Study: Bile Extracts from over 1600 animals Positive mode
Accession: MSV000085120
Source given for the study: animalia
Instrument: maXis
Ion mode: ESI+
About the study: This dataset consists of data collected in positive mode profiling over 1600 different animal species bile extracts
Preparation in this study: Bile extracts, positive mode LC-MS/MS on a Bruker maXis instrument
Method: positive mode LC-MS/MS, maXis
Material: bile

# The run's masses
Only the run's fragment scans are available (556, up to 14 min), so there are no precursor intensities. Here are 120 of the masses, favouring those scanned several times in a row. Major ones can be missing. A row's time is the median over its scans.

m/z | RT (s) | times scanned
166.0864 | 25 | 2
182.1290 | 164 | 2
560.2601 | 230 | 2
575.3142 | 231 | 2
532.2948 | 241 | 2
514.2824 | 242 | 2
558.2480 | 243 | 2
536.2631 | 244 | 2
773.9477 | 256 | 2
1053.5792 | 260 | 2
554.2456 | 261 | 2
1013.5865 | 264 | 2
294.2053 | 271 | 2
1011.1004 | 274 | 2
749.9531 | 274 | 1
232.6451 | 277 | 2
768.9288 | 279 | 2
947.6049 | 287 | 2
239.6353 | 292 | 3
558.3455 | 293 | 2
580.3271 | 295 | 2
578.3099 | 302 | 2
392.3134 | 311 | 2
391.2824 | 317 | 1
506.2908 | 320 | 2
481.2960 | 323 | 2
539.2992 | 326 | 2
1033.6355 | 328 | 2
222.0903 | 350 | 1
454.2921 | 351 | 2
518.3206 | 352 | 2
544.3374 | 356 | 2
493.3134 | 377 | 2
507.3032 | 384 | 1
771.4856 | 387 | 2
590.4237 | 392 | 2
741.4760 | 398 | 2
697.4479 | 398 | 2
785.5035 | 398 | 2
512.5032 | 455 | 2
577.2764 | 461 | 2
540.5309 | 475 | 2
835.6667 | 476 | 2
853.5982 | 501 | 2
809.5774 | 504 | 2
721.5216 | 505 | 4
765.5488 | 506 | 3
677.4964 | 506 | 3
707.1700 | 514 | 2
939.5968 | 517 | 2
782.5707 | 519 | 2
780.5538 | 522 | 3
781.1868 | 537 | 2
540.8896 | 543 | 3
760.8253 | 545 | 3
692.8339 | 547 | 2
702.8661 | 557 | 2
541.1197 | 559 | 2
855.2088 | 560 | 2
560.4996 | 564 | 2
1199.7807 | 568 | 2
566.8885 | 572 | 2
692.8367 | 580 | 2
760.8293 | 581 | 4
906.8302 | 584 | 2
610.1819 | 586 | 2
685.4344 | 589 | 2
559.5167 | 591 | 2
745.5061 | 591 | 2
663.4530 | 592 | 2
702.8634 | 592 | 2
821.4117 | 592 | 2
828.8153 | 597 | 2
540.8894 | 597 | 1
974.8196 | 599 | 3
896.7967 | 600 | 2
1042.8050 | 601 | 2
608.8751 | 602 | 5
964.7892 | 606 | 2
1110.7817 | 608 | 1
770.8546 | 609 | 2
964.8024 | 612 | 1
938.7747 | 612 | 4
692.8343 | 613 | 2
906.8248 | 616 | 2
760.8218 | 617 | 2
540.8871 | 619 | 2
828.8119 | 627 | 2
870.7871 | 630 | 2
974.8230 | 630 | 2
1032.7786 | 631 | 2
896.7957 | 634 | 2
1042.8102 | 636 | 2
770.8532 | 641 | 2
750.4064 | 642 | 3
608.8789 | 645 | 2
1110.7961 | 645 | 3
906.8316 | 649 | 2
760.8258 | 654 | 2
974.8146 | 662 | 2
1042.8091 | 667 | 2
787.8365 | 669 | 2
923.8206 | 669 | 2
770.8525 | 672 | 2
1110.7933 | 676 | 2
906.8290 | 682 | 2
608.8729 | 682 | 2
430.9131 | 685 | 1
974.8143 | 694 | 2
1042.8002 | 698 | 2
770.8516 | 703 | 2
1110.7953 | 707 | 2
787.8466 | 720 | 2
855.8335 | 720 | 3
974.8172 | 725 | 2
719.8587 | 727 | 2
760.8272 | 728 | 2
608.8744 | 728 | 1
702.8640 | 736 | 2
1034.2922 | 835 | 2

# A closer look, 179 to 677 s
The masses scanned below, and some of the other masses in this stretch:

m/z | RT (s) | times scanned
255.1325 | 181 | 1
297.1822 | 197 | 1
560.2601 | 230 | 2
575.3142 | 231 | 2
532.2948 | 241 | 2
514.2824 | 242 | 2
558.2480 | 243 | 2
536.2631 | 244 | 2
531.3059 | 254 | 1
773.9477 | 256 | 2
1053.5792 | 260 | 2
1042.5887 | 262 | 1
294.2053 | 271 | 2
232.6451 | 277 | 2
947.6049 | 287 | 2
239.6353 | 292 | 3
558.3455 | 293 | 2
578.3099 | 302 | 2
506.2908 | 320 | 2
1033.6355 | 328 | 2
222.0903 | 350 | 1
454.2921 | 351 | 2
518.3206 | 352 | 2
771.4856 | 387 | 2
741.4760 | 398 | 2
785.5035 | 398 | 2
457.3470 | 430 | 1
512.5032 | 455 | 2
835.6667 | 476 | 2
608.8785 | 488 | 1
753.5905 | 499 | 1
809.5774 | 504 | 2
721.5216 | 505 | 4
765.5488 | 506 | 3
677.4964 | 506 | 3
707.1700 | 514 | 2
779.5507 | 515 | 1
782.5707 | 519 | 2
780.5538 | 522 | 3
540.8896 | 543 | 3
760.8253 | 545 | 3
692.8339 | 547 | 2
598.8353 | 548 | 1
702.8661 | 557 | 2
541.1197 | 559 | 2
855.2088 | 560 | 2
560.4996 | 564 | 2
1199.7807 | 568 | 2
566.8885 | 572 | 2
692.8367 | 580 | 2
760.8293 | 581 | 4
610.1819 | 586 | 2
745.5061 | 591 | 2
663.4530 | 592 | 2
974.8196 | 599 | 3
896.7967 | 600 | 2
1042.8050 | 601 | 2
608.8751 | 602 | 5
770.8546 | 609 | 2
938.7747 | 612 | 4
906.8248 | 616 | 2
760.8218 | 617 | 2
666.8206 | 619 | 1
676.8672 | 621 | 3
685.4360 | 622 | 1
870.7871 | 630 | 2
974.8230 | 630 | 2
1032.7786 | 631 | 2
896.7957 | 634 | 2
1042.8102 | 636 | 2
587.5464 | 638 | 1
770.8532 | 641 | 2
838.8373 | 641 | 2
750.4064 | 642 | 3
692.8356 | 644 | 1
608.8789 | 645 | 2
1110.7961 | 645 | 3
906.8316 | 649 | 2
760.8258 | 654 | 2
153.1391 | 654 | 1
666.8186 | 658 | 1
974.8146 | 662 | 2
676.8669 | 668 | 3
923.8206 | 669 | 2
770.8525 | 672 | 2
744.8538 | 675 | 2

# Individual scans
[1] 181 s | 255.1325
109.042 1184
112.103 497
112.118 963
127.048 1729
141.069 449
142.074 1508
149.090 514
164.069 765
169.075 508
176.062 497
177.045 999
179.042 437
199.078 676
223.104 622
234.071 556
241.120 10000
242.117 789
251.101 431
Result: Ranked ion formulas (unconfirmed): C12H19N2O4+, score 0.10. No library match.

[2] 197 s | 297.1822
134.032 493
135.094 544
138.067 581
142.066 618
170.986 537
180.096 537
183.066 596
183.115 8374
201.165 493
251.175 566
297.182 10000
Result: Ranked ion formulas (unconfirmed): C13H30O5P+, score 0.12. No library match.

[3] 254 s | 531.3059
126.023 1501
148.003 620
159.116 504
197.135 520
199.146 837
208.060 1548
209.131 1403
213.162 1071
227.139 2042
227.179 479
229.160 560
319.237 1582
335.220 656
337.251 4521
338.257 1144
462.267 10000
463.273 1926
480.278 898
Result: Tentative composition C26H47N2O7S+. This scan alone may not settle the call.

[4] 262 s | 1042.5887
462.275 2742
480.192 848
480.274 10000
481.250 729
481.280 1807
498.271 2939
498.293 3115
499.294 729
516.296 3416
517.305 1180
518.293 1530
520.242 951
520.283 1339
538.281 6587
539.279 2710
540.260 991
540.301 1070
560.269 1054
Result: Tentative composition C54H92NO14S2+. Another ion of the same compound would help confirm this.

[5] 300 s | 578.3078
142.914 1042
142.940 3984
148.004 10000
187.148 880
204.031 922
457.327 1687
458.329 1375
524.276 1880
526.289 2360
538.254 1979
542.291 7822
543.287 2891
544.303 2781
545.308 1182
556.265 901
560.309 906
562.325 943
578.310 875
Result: Tentative composition C29H49NNaO7S+. This scan alone may not settle the call.
Peaks:
142.940 C2NaO4S+
187.148 C14H19+
457.327 C27H46NaO4+
578.310 precursor

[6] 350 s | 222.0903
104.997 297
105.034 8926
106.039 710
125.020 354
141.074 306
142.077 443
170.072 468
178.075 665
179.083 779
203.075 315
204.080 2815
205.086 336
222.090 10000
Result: Ion C15H12NO+, likely [M+H]+ of C15H11NO; structure open. This scan alone may not settle the call.
Ranked candidates for C15H11NO [M+H]+:
2,5-Diphenyloxazole, c1ccc(-c2cnc(-c3ccccc3)o2)cc1 (12%)
2-phenacylbenzonitrile, N#Cc1ccccc1CC(=O)c1ccccc1 (4%)
3-(2-aminophenyl)-1-phenylprop-2-yn-1-one, Nc1ccccc1C#CC(=O)c1ccccc1 (3%)
3-phenylisochromen-1-imine, N=c1oc(-c2ccccc2)cc2ccccc12 (3%)
something else (78%)
Peaks:
105.034 C7H5O+
204.080 C15H10N+ (loss of H2O)
222.090 precursor

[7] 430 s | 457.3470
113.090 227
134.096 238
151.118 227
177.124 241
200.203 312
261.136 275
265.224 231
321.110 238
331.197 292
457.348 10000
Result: Tentative composition C24H50NaO6+. Another ion of the same compound would help confirm this.

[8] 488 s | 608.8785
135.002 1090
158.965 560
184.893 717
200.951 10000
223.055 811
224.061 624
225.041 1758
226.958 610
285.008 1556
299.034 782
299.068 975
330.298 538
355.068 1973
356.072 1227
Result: Reads as inorganic or metal-containing ion. This scan alone may not settle the call.

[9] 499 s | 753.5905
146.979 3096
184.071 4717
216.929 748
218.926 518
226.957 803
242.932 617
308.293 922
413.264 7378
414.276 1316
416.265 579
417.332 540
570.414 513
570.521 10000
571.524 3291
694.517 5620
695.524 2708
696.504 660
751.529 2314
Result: Probably SM 36:1;O2, C41H83N2O6P, as [M+Na]+.

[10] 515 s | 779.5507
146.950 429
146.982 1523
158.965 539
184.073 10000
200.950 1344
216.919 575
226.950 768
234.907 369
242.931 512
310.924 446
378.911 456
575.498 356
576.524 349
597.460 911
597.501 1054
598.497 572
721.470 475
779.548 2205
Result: Ion C40H80N2O10P+, likely [M+NH4]+ of C40H76NO10P; structure open.
Peaks:
184.073 C5H15NO4P+
598.497 C35H69NO4P+
779.548 precursor

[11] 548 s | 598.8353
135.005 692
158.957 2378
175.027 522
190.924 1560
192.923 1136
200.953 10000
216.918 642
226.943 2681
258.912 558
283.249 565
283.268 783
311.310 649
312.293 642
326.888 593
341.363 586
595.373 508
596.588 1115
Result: Reads as inorganic or metal-containing ion.

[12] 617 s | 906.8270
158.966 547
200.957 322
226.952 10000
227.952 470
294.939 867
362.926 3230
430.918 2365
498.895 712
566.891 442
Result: Reads as salt cluster ion.

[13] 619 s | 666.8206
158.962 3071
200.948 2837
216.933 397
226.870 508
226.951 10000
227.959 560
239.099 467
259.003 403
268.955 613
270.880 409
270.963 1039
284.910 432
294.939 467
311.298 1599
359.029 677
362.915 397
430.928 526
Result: Reads as inorganic or metal-containing ion.

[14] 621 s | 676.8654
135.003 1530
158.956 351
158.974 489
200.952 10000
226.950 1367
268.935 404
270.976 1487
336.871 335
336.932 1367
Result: Reads as inorganic or metal-containing ion.

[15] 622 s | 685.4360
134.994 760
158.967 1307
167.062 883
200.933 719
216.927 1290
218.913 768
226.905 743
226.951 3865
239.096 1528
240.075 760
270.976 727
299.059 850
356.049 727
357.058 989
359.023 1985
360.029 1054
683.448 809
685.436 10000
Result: Reads as siloxane background ion. This scan alone may not settle the call.

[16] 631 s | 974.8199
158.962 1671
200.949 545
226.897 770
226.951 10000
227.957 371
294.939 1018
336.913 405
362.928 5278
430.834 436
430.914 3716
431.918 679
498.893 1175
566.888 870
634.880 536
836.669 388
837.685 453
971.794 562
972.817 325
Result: Tentative composition C63H108NO6+. This scan alone may not settle the call. Some main peaks are unassigned, so the spectrum may be mixed.

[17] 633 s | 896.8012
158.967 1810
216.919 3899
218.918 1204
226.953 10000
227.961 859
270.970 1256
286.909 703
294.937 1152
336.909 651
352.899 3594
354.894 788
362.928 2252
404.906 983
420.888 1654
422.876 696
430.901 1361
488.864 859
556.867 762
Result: Reads as salt cluster ion (C12H12O24ClNa14+).

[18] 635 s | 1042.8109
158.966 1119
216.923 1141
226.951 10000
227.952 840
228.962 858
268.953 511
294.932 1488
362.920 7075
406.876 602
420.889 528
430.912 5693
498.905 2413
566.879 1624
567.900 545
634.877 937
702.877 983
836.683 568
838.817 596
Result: Tentative composition C64H109NNaO8+. Another ion of the same compound would help confirm this. Some main peaks are unassigned, so the spectrum may be mixed.

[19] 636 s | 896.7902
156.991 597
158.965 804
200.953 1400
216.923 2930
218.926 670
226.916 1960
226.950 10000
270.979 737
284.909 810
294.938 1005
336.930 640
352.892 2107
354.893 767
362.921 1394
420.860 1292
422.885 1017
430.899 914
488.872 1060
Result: Reads as salt cluster ion (C12H12O24ClNa14+). This scan alone may not settle the call.

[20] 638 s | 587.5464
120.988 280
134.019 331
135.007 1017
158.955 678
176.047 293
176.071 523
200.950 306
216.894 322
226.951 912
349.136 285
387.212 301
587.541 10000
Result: Reads as inorganic or metal-containing ion. This scan alone may not settle the call.

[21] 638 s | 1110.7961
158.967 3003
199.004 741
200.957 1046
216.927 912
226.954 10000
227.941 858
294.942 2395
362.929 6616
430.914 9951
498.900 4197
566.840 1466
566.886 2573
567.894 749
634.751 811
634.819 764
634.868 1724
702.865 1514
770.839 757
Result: Reads as salt cluster ion (C16H12O28F6Na15+).

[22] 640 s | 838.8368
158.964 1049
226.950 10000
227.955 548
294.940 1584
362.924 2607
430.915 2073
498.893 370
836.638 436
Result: Reads as salt cluster ion.

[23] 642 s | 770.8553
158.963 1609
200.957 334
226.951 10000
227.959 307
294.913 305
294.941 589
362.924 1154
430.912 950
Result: Reads as salt cluster ion.

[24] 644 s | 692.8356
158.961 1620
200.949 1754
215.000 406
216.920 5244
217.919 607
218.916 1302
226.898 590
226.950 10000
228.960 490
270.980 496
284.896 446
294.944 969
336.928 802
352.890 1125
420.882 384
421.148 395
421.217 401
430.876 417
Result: Reads as inorganic or metal-containing ion.

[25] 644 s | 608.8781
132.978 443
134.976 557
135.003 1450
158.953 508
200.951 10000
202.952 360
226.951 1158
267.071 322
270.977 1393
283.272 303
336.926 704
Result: Reads as inorganic or metal-containing ion.

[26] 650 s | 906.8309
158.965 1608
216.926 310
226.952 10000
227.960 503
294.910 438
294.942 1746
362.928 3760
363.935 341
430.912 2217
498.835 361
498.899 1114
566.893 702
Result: Reads as salt cluster ion. This scan alone may not settle the call.

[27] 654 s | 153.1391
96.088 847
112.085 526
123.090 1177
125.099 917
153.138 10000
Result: Tentative composition C9H17N2+. This scan alone may not settle the call.

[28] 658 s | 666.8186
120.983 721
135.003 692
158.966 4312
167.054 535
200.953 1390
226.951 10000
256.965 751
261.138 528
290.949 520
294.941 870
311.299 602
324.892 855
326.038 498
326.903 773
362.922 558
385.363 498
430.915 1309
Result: Reads as inorganic or metal-containing ion.

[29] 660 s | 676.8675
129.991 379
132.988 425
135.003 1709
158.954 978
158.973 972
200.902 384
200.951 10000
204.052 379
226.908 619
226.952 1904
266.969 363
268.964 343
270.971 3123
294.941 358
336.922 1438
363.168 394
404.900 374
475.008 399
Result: Reads as inorganic or metal-containing ion.

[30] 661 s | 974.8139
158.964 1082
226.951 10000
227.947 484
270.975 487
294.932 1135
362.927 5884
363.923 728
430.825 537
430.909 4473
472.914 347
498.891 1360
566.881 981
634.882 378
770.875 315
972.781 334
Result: Reads as salt cluster ion.

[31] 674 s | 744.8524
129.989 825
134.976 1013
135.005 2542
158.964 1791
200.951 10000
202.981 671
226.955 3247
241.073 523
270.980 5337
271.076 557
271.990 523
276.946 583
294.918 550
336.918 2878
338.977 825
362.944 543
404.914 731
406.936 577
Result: Reads as salt cluster ion (C9H11N2O22Na9K+).

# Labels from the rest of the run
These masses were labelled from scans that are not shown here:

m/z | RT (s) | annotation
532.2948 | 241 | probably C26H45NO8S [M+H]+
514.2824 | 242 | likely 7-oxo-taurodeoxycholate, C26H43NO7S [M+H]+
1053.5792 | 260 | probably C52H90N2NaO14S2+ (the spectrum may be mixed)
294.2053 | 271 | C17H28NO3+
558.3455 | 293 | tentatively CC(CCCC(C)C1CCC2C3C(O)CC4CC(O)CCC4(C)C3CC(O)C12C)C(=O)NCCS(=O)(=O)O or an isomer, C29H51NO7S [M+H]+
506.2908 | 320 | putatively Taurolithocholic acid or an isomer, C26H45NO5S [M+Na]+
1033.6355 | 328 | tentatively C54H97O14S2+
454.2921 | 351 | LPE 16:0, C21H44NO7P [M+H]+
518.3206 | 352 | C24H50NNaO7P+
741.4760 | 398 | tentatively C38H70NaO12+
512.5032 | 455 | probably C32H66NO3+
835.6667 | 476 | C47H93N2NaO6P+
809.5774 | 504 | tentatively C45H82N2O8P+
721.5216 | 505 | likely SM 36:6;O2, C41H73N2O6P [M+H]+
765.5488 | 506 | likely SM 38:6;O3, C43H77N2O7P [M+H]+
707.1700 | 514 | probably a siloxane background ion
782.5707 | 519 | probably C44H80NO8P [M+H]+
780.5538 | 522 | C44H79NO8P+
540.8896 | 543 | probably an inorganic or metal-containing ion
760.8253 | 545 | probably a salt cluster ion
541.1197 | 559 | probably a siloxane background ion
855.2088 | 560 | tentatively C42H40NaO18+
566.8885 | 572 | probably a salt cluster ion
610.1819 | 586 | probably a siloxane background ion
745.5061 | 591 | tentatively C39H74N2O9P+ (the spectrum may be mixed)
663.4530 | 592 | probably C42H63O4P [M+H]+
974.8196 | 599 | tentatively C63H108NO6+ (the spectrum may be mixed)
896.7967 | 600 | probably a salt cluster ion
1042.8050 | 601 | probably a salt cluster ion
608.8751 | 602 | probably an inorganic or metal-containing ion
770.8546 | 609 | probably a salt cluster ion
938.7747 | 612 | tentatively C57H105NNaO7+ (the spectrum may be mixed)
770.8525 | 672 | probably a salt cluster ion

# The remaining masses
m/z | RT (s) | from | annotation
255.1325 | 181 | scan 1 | no label
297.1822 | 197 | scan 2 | no label
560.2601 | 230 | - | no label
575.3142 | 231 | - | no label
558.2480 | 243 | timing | probably [M+2Na-H]+ of the molecule that gives 514.2824 (likely 7-oxo-taurodeoxycholate)
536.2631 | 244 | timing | probably [M+Na]+ of the molecule that gives 514.2824 (likely 7-oxo-taurodeoxycholate)
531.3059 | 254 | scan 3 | tentatively C26H47N2O7S+
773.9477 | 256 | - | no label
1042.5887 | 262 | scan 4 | tentatively C54H92NO14S2+
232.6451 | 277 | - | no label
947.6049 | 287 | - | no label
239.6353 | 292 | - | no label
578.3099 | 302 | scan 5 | tentatively C29H49NNaO7S+
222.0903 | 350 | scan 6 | probably C15H11NO [M+H]+
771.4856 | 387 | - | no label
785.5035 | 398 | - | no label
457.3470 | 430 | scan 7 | tentatively C24H50NaO6+
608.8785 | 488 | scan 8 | probably an inorganic or metal-containing ion
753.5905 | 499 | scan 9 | likely SM 36:1;O2, C41H83N2O6P [M+Na]+
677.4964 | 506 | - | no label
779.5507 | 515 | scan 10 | probably C40H76NO10P [M+NH4]+
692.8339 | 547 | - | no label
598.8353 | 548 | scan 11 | probably an inorganic or metal-containing ion
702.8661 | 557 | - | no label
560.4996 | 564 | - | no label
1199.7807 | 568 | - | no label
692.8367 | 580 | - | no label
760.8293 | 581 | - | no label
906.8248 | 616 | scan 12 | probably a salt cluster ion
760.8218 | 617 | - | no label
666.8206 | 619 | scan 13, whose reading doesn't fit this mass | no label
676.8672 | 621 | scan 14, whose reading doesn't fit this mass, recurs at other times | no label (perhaps background, or a peak's tail)
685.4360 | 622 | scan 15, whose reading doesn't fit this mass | no label
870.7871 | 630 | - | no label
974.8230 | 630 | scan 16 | tentatively C63H108NO6+ (the spectrum may be mixed)
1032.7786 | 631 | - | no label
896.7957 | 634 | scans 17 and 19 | probably a salt cluster ion
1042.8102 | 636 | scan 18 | tentatively C64H109NNaO8+ (the spectrum may be mixed)
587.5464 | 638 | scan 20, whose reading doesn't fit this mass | no label
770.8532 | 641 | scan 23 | probably a salt cluster ion
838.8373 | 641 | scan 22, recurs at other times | probably a salt cluster ion (perhaps background, or a peak's tail)
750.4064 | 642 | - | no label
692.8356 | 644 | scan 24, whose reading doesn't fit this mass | no label
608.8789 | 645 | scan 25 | probably an inorganic or metal-containing ion
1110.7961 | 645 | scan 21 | probably a salt cluster ion
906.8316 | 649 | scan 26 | probably a salt cluster ion
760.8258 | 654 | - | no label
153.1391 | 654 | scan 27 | tentatively C9H17N2+
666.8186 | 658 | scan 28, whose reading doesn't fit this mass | no label
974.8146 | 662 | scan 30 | probably a salt cluster ion
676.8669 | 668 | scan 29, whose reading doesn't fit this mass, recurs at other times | no label (perhaps background, or a peak's tail)
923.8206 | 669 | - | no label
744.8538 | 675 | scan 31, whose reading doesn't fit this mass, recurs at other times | no label (perhaps background, or a peak's tail)

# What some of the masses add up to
- At 242 s, 3 masses probably come from one molecule, likely 7-oxo-taurodeoxycholate (C26H43NO7S): 514.2824 [M+H]+, 536.2631 [M+Na]+ and 558.2480 [M+2Na-H]+.